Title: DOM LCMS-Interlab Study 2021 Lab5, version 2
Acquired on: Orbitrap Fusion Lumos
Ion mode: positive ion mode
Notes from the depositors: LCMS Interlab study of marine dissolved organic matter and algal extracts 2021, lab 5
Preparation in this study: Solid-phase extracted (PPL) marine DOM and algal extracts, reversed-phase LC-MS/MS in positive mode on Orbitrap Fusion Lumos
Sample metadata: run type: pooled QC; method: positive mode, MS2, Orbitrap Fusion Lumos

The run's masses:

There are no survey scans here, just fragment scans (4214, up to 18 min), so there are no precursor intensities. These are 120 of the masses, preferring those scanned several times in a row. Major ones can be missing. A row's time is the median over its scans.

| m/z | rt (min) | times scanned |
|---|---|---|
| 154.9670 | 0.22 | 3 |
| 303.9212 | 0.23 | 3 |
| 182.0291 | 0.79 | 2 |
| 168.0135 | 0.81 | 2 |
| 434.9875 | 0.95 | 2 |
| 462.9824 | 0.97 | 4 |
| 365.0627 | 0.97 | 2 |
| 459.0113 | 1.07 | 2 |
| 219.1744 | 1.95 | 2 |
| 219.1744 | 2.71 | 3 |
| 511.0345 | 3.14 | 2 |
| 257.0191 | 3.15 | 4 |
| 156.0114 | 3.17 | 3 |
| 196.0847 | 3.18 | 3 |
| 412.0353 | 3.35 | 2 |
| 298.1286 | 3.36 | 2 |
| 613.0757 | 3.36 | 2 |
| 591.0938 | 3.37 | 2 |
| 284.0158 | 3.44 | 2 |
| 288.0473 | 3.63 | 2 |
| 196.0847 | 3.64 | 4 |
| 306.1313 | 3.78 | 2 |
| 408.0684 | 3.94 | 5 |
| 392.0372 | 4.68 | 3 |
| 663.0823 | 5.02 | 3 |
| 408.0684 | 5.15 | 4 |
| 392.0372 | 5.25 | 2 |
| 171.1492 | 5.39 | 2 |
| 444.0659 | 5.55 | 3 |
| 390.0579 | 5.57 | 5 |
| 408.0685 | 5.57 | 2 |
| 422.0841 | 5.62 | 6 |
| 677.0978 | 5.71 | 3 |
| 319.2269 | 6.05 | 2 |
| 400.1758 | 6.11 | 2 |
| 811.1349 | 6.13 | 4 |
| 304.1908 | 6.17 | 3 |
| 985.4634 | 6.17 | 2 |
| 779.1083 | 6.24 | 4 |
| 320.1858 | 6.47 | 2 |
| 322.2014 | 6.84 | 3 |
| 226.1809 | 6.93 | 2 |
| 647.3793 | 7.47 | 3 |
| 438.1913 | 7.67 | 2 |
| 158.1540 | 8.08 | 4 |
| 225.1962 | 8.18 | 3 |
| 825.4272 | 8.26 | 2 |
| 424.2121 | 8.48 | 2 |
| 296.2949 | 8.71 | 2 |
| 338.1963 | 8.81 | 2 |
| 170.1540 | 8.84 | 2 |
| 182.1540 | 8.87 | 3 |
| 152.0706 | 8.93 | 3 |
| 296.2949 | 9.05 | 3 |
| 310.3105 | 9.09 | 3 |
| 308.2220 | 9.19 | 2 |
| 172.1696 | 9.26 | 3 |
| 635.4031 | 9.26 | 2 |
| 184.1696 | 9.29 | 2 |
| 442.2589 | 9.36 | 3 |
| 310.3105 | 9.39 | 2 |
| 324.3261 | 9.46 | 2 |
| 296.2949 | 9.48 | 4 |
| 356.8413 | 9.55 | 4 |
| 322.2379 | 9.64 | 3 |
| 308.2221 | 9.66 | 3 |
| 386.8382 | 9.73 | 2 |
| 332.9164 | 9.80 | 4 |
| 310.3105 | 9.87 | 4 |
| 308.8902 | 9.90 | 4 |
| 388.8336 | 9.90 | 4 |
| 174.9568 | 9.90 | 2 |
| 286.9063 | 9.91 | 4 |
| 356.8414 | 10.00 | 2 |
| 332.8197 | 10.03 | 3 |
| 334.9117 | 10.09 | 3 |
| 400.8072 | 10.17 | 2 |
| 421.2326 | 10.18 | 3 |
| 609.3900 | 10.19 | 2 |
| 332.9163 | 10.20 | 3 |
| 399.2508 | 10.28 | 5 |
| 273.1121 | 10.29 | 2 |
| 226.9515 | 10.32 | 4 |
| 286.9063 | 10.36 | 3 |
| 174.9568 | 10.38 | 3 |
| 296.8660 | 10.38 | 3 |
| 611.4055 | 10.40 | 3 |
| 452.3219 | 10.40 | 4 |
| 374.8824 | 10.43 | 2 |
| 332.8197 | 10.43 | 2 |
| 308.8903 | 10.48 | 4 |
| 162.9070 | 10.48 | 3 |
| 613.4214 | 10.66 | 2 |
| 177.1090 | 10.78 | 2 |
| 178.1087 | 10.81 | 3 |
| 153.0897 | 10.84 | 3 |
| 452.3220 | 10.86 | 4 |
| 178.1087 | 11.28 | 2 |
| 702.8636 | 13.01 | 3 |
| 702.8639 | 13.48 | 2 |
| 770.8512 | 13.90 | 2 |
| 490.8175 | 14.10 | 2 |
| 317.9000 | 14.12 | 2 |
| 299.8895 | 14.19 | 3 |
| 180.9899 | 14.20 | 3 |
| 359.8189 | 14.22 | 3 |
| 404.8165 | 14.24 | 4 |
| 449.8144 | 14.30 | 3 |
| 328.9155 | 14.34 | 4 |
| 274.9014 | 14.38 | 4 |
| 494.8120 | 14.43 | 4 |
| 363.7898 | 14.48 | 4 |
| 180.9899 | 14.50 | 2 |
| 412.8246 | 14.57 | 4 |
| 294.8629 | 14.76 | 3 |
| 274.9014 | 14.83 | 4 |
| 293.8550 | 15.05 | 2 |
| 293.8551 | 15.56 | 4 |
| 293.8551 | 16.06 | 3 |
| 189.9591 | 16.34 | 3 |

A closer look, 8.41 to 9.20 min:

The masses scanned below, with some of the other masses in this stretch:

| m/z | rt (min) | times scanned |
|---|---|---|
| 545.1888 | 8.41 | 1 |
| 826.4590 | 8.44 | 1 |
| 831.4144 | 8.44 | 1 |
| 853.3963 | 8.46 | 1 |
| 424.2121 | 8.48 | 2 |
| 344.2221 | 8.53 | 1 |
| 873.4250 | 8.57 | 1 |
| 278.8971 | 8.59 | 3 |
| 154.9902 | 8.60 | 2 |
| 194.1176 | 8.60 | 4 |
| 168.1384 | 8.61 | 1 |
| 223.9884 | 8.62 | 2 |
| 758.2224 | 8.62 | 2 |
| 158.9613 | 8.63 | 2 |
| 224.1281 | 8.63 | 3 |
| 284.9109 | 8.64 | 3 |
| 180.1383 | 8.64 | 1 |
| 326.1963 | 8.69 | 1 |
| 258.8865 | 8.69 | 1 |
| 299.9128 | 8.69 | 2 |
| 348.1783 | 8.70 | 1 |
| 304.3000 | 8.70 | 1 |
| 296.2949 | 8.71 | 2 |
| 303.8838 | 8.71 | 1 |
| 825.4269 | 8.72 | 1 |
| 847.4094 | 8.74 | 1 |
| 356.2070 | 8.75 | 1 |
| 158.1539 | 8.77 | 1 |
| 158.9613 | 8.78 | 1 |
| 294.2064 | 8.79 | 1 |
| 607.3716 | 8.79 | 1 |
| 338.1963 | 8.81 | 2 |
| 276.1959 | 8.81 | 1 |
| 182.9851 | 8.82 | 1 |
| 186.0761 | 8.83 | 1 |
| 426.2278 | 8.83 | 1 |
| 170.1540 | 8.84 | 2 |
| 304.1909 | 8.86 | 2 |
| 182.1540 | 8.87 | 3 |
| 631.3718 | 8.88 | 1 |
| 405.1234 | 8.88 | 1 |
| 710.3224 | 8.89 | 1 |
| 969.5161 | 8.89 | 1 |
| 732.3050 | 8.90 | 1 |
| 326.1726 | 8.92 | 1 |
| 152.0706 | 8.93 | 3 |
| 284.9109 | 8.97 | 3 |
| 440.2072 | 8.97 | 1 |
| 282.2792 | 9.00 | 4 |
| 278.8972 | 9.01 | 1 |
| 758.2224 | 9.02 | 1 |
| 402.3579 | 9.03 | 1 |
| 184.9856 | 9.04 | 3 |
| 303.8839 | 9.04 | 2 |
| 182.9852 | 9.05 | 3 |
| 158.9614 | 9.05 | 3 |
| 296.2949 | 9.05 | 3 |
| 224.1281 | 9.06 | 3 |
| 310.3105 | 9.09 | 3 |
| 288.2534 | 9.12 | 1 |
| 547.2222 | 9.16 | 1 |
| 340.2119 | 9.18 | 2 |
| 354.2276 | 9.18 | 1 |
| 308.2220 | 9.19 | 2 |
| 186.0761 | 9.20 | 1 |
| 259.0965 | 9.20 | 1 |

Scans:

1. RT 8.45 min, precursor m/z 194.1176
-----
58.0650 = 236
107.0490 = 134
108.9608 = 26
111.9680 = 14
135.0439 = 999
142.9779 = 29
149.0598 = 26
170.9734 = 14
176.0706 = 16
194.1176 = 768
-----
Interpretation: Likely formula C11H16NO2 ([M]+, ion C11H16NO2+). Confidence 0.88.
Structure candidates for C11H16NO2 [M]+, most likely first: (4-carboxyphenyl)methyl-trimethylazanium, C[N+](C)(C)Cc1ccc(C(=O)O)cc1 (57%); (3-carboxyphenyl)methyl-trimethylazanium, C[N+](C)(C)Cc1cccc(C(=O)O)c1 (6%); something else (37%)
Peaks: 58.0650: C3H8N+ (loss of C8H8O2); 107.0490: C7H7O+ (loss of C4H9NO); 135.0439: C8H7O2+ (loss of C3H9N); 194.1176: C11H16NO2+ (precursor)

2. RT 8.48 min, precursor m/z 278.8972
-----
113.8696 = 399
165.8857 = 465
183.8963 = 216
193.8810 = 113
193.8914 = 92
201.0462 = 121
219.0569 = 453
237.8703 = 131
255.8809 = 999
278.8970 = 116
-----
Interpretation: Likely inorganic or metal-containing ion. Confidence 0.80.

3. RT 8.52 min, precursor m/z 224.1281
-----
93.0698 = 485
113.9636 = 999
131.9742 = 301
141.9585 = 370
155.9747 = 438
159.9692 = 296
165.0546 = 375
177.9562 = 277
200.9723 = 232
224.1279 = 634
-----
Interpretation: Tentative composition C12H18NO3+. Some main peaks are unassigned, so the spectrum may be mixed.

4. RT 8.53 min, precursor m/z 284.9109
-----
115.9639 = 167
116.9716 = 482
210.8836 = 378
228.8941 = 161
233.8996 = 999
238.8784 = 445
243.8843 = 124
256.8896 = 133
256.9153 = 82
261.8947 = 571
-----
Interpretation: Likely inorganic or metal-containing ion. Confidence 0.80.

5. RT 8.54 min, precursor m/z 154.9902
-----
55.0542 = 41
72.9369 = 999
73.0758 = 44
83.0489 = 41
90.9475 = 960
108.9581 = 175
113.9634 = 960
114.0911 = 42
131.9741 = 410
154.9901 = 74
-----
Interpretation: Likely inorganic or metal-containing ion. Confidence 0.80.

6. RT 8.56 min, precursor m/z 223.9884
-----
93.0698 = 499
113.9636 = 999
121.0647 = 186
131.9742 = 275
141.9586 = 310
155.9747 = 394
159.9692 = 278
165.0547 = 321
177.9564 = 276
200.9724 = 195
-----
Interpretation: Likely inorganic or metal-containing ion. Confidence 0.80.

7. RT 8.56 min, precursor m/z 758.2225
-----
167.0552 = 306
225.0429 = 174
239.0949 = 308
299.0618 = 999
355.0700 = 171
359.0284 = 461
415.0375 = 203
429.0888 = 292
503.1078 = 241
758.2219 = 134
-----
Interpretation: Likely siloxane background ion. Confidence 0.95.

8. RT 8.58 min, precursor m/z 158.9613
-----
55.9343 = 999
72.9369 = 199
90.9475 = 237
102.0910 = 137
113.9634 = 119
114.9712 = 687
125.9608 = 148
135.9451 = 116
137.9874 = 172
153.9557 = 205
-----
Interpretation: Likely salt cluster ion. Confidence 0.80.

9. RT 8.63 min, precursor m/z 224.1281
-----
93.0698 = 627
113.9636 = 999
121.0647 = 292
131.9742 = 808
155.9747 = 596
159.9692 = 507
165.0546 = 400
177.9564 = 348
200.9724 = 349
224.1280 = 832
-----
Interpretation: Tentative composition C12H18NO3+. This scan alone may not settle the call. Some main peaks are unassigned, so the spectrum may be mixed.

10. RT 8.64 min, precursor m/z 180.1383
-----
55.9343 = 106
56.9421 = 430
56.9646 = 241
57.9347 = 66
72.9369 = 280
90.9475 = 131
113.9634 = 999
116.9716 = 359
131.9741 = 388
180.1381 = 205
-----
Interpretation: Tentative composition C11H18NO+. This ion alone may not settle the call. Some main peaks are unassigned, so the spectrum may be mixed.

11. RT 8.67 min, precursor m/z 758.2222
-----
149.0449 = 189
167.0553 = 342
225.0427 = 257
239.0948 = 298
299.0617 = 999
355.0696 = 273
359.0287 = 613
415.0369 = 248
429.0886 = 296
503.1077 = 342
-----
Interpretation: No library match. No formula scored well.

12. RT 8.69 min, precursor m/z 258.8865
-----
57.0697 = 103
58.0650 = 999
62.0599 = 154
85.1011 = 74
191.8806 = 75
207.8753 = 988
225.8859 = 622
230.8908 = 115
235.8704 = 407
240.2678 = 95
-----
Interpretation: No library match. No formula scored well. Precursor loses CO to 230.8908. Low-mass fragments fit 58.0650 C3H8N+, 57.0697 C4H9+.

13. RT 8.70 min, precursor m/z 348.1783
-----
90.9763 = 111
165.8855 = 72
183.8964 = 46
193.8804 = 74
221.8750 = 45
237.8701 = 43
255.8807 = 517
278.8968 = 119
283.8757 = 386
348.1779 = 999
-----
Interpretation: Composition C17H27NNaO5+; not identified further. This ion alone may not settle the call. Some main peaks are unassigned, so the spectrum may be mixed.

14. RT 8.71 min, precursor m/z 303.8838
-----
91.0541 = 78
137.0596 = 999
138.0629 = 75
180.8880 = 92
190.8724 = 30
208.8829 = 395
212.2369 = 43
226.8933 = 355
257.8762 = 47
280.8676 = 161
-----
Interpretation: Likely inorganic or metal-containing ion. This scan alone may not settle the call. Confidence 0.78.

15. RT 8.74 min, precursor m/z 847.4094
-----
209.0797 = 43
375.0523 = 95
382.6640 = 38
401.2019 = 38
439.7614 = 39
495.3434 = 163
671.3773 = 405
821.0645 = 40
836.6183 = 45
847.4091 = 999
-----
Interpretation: Tentatively Oleanane -2H, +2O, 1COOH, O-HexA-HexA, CC1(C(=O)O)CCC2(C)CCC3(C)C(=CCC4C5(C)CCC(OC6OC(C(=O)O)C(O)C(O)C6OC6OC(C(=O)O)C(O)C(O)C6O)C(C)(CO)C5CCC43C)C2C1 or a related isomer (C42H64O16, [M+Na]+). Confidence 0.65.
Peaks: 209.0797: C11H13O4+; 375.0523: C12H16NaO12+; 401.2019: C16H33O11+; 495.3434: C30H48NaO4+; 847.4091: C42H64NaO16+ (precursor)

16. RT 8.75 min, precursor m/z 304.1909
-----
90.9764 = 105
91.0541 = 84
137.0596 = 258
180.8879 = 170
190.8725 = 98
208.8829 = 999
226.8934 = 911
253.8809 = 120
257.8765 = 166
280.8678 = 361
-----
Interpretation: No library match. No formula scored well. Low-mass fragments fit 137.0596 C8H9O2+, 91.0541 C7H7+.

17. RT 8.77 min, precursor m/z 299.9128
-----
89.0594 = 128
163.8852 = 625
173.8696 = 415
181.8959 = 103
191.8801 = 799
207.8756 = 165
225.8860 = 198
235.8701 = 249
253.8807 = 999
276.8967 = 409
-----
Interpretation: Likely inorganic or metal-containing ion. Confidence 0.80.

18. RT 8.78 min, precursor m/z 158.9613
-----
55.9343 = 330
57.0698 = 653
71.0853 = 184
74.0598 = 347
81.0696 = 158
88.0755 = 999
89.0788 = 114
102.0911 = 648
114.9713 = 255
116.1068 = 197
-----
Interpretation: Likely salt cluster ion. This scan alone may not settle the call. Confidence 0.78.

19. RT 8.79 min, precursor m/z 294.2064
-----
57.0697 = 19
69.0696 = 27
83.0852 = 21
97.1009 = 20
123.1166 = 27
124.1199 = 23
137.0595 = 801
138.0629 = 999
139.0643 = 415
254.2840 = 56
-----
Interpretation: Composition C17H28NO3+; not identified further. Some main peaks are unassigned, so the spectrum may be mixed.

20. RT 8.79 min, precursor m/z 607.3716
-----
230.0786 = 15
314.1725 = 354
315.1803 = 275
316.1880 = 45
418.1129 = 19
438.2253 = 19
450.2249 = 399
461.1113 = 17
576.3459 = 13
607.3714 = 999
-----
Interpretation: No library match. Formula candidates: C34H52N2NaO6+ 0.12.

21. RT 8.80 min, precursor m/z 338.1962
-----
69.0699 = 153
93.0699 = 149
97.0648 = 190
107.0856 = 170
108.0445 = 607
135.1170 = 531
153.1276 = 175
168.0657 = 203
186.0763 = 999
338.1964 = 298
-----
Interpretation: Likely formula C18H27NO5 ([M+H]+, ion C18H28NO5+). Confidence 0.72.
Peaks: 69.0699: C5H9+; 93.0699: C7H9+; 97.0648: C6H9O+; 107.0856: C8H11+; 108.0445: C6H6NO+; 135.1170: C10H15+; 153.1276: C10H17O+ (loss of C8H11NO4); 168.0657: C8H10NO3+ (loss of C10H18O2); 186.0763: C8H12NO4+ (loss of C10H16O); 338.1964: C18H28NO5+ (precursor)

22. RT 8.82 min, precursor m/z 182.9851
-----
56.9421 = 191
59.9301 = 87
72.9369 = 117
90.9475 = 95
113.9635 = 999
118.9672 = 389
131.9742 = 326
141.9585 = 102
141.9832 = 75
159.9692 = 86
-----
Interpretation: Likely inorganic or metal-containing ion. Confidence 0.80.

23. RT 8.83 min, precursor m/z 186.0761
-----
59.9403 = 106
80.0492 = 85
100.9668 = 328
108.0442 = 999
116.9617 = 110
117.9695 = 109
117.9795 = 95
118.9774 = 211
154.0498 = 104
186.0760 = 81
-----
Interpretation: Likely formula C8H11NO4 ([M+H]+, ion C8H12NO4+). Confidence 0.81.
Peaks: 80.0492: C5H6N+ (loss of C3H6O4); 108.0442: C6H6NO+ (loss of C2H6O3); 154.0498: C7H8NO3+ (loss of CH4O); 186.0760: C8H12NO4+ (precursor)

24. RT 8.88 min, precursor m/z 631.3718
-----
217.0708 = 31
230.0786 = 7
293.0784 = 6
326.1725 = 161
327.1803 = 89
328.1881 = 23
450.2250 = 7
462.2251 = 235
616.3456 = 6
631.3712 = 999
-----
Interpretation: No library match. Formula candidates: C36H52N2NaO6+ 0.15.

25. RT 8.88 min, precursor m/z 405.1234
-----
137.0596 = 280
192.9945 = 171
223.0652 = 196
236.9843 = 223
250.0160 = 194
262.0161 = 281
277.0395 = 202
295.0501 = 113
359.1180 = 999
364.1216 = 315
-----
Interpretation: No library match. No formula scored well. Precursor loses CH2O2 to 359.1180. Low-mass fragments fit 137.0596 C8H9O2+.

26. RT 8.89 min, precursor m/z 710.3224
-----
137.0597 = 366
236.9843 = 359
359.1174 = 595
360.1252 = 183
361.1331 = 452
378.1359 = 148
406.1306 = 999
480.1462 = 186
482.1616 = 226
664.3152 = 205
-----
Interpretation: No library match. No formula scored well. Precursor loses CH2O2 to 664.3152. Low-mass fragments fit 137.0597 C8H9O2+.

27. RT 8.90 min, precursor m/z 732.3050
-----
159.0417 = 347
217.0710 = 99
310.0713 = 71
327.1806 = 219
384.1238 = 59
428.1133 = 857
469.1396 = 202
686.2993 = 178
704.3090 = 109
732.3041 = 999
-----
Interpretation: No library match. No formula scored well. Precursor loses CO to 704.3090, CH2O2 to 686.2993.

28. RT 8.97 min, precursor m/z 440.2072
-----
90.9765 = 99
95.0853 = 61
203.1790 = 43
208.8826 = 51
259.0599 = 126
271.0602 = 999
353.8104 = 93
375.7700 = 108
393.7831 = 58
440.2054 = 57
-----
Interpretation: Tentative composition C25H30NO6+. Confidence 0.58.
Structure candidates for C25H26O6 [M+NH4]+, most likely first: CC(=CCOc1cc(O)c2c(c1)C(=O)c1cc(C)cc(O)c1C2=O)CCC1OC1(C)C (10%); something else (90%)
Peaks: 95.0853: C7H11+; 203.1790: C15H23+; 259.0599: C14H11O5+ (loss of C11H19NO); 271.0602: C15H11O5+ (loss of C10H19NO); 440.2054: C25H30NO6+ (precursor)

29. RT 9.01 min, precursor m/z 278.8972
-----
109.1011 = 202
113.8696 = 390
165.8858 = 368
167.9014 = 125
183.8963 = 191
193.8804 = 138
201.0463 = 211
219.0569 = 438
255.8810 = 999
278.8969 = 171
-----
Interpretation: Likely inorganic or metal-containing ion. Confidence 0.80.

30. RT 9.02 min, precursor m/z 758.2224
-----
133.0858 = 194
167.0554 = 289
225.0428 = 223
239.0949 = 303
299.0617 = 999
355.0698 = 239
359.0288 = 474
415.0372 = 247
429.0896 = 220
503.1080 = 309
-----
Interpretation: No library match. No formula scored well. Low-mass fragments fit 133.0858 C6H13O3+. Often a marker: 133.0858 (polyethylene glycol unit); isomers are possible.

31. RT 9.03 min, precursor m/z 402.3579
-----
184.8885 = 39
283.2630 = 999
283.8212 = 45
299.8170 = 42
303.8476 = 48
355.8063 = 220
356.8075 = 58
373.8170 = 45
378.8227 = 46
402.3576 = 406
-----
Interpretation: Tentative composition C23H48NO4+. Confidence 0.60.
Peaks: 283.2630: C18H35O2+ (loss of C5H13NO2); 402.3576: C23H48NO4+ (precursor)

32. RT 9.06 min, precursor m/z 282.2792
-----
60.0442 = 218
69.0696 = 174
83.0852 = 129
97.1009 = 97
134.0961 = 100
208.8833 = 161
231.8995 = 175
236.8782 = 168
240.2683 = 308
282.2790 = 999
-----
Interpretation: Composition C18H36NO+; not identified further. Confidence 1.00.
Structure candidates, most likely first: CCCCCCC=CCCCCCCCCNC(C)=O as [M+H]+ (in silico) (9%); N-[(2S,3R)-3-hydroxyhexadecan-2-yl]acetamide, CCCCCCCCCCCCCC(O)C(C)NC(C)=O as [M+H-H2O]+ (3%); something else (88%)
Peaks: 60.0442: C2H6NO+; 69.0696: C5H9+; 83.0852: C6H11+ (loss of C12H25NO); 97.1009: C7H13+ (loss of C11H23NO); 240.2683: C16H34N+ (loss of C2H2O); 282.2790: C18H36NO+ (precursor)

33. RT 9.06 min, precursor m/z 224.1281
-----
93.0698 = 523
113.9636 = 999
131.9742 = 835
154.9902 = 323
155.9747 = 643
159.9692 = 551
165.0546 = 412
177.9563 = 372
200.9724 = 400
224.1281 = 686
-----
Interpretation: Tentative composition C12H18NO3+. This scan alone may not settle the call. Some main peaks are unassigned, so the spectrum may be mixed.

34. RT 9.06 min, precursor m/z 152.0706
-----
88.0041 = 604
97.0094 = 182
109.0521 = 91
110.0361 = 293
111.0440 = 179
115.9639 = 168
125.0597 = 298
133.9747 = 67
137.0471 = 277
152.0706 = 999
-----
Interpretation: Composition C8H10NO2+; not identified further. Confidence 1.00.
Peaks: 109.0521: C6H7NO+•; 110.0361: C6H6O2+•; 111.0440: C6H7O2+ (loss of C2H3N); 125.0597: C7H9O2+ (loss of HCN); 137.0471: C7H7NO2+•; 152.0706: C8H10NO2+ (precursor)

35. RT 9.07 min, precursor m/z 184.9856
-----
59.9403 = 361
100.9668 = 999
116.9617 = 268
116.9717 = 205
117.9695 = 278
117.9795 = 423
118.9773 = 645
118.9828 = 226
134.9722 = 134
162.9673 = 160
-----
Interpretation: Likely inorganic or metal-containing ion. Confidence 0.80.

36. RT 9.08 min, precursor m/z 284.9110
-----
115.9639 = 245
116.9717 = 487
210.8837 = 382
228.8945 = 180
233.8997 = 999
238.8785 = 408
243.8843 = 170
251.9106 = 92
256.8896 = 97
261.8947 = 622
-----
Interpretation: Likely inorganic or metal-containing ion. Confidence 0.80.

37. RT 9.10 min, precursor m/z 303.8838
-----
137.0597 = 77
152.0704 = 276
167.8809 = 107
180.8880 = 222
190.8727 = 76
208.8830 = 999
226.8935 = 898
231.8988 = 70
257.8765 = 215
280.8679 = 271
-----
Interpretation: Likely inorganic or metal-containing ion. Confidence 0.80.

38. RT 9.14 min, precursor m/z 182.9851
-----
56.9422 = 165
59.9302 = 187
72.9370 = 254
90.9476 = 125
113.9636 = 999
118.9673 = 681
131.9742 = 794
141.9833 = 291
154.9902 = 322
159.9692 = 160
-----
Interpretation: Likely inorganic or metal-containing ion. Confidence 0.80.

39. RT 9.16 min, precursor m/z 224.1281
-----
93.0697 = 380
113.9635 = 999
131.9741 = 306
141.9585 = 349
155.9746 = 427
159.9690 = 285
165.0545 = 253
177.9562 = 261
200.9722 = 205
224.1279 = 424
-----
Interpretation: Tentative composition C12H18NO3+. Some main peaks are unassigned, so the spectrum may be mixed.

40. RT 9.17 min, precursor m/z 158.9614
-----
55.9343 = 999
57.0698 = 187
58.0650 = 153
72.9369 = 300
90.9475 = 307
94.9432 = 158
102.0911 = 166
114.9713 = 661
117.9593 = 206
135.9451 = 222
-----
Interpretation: Likely salt cluster ion. Confidence 0.80.

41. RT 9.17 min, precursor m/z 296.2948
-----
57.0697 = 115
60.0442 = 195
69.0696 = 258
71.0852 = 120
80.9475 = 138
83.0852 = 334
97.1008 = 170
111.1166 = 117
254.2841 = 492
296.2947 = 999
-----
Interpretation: Composition C19H38NO+; not identified further. Confidence 1.00.
Peaks: 57.0697: C4H9+; 60.0442: C2H6NO+; 69.0696: C5H9+; 71.0852: C5H11+; 83.0852: C6H11+; 97.1008: C7H13+ (loss of C12H25NO); 111.1166: C8H15+ (loss of C11H23NO); 254.2841: C17H36N+ (loss of C2H2O); 296.2947: C19H38NO+ (precursor)

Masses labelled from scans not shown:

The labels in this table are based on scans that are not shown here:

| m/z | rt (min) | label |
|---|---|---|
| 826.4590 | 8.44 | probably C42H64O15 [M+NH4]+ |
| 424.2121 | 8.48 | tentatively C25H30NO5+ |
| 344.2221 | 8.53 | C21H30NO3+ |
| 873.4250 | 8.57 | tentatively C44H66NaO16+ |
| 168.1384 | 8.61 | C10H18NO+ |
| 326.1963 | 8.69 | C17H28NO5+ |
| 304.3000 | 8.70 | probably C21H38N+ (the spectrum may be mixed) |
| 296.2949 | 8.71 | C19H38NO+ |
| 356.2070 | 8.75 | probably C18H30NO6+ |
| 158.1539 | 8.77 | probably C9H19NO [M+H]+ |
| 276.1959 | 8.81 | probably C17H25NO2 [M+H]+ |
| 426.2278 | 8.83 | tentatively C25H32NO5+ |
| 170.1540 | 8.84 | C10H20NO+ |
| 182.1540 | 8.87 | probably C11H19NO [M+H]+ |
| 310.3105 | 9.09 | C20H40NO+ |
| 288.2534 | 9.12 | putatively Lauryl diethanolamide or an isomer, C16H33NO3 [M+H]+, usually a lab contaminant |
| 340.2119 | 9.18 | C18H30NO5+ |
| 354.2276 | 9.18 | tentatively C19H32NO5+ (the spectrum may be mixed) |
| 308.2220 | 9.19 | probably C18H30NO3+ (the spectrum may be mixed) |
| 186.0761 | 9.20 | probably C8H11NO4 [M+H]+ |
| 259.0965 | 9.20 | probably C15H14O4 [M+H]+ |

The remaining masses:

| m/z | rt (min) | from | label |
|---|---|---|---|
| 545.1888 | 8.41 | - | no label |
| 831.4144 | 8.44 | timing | probably [M+Na]+ of the molecule that gives 826.4590 (C42H64O15) |
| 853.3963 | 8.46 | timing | probably [M+2Na-H]+ of the molecule that gives 826.4590 (C42H64O15) |
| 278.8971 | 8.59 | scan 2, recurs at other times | probably an inorganic or metal-containing ion (perhaps background, or a peak's tail) |
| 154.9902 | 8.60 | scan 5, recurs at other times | probably an inorganic or metal-containing ion (perhaps background, or a peak's tail) |
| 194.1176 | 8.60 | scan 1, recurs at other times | probably C11H16NO2 [M]+ (perhaps background, or a peak's tail) |
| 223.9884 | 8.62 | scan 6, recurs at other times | probably an inorganic or metal-containing ion (perhaps background, or a peak's tail) |
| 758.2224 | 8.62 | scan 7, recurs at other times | probably a siloxane background ion (perhaps background, or a peak's tail) |
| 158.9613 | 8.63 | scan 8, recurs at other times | probably a salt cluster ion (perhaps background, or a peak's tail) |
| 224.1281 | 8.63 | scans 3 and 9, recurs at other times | tentatively C12H18NO3+ (the spectrum may be mixed) (perhaps background, or a peak's tail) |
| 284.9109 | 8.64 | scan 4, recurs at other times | probably an inorganic or metal-containing ion (perhaps background, or a peak's tail) |
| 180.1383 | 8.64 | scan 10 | tentatively C11H18NO+ (the spectrum may be mixed) |
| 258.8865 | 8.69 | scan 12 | no label |
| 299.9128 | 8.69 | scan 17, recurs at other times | probably an inorganic or metal-containing ion (perhaps background, or a peak's tail) |
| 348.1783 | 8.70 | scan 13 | probably C17H27NNaO5+ (the spectrum may be mixed) |
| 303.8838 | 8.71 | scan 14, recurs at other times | probably an inorganic or metal-containing ion (perhaps background, or a peak's tail) |
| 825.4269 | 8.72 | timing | probably [M+H]+ of the molecule that gives 847.4094 (tentatively Oleanane -2H, +2O, 1COOH, O-HexA-HexA or an isomer) |
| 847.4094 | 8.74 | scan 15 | tentatively Oleanane -2H, +2O, 1COOH, O-HexA-HexA or an isomer, C42H64O16 [M+Na]+ |
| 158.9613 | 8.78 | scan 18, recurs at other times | probably a salt cluster ion (perhaps background, or a peak's tail) |
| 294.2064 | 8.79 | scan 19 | probably C17H28NO3+ (the spectrum may be mixed) |
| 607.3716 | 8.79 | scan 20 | no label |
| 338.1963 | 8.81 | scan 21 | probably C18H27NO5 [M+H]+ |
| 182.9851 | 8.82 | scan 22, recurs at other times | probably an inorganic or metal-containing ion (perhaps background, or a peak's tail) |
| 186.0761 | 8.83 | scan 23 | probably C8H11NO4 [M+H]+ |
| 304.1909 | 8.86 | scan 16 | no label |
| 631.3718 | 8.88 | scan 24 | no label |
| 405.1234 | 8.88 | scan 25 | no label |
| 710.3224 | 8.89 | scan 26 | no label |
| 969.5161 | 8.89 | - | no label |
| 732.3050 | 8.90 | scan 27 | no label |
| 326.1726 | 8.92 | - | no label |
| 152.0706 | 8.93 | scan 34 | C8H10NO2+ |
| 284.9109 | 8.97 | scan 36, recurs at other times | probably an inorganic or metal-containing ion (perhaps background, or a peak's tail) |
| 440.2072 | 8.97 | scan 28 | tentatively C25H30NO6+ |
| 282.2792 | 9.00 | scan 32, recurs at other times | C18H36NO+ (perhaps background, or a peak's tail) |
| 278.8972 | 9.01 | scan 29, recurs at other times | probably an inorganic or metal-containing ion (perhaps background, or a peak's tail) |
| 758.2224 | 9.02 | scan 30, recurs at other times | no label (perhaps background, or a peak's tail) |
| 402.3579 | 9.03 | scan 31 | tentatively C23H48NO4+ |
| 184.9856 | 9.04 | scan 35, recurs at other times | probably an inorganic or metal-containing ion (perhaps background, or a peak's tail) |
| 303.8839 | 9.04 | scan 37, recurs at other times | probably an inorganic or metal-containing ion (perhaps background, or a peak's tail) |
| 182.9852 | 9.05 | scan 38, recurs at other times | probably an inorganic or metal-containing ion (perhaps background, or a peak's tail) |
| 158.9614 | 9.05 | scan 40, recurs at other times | probably a salt cluster ion (perhaps background, or a peak's tail) |
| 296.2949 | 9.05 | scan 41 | C19H38NO+ |
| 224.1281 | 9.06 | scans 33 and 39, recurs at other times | tentatively C12H18NO3+ (the spectrum may be mixed) (perhaps background, or a peak's tail) |
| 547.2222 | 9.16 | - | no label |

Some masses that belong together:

- At 8.44 min, 3 masses probably come from one molecule, C42H64O15: 826.4590 [M+NH4]+, 831.4144 [M+Na]+ and 853.3963 [M+2Na-H]+.
- At 8.74 min, 2 masses probably come from one molecule, tentatively Oleanane -2H, +2O, 1COOH, O-HexA-HexA or an isomer (C42H64O16): 847.4094 [M+Na]+ and 825.4269 [M+H]+.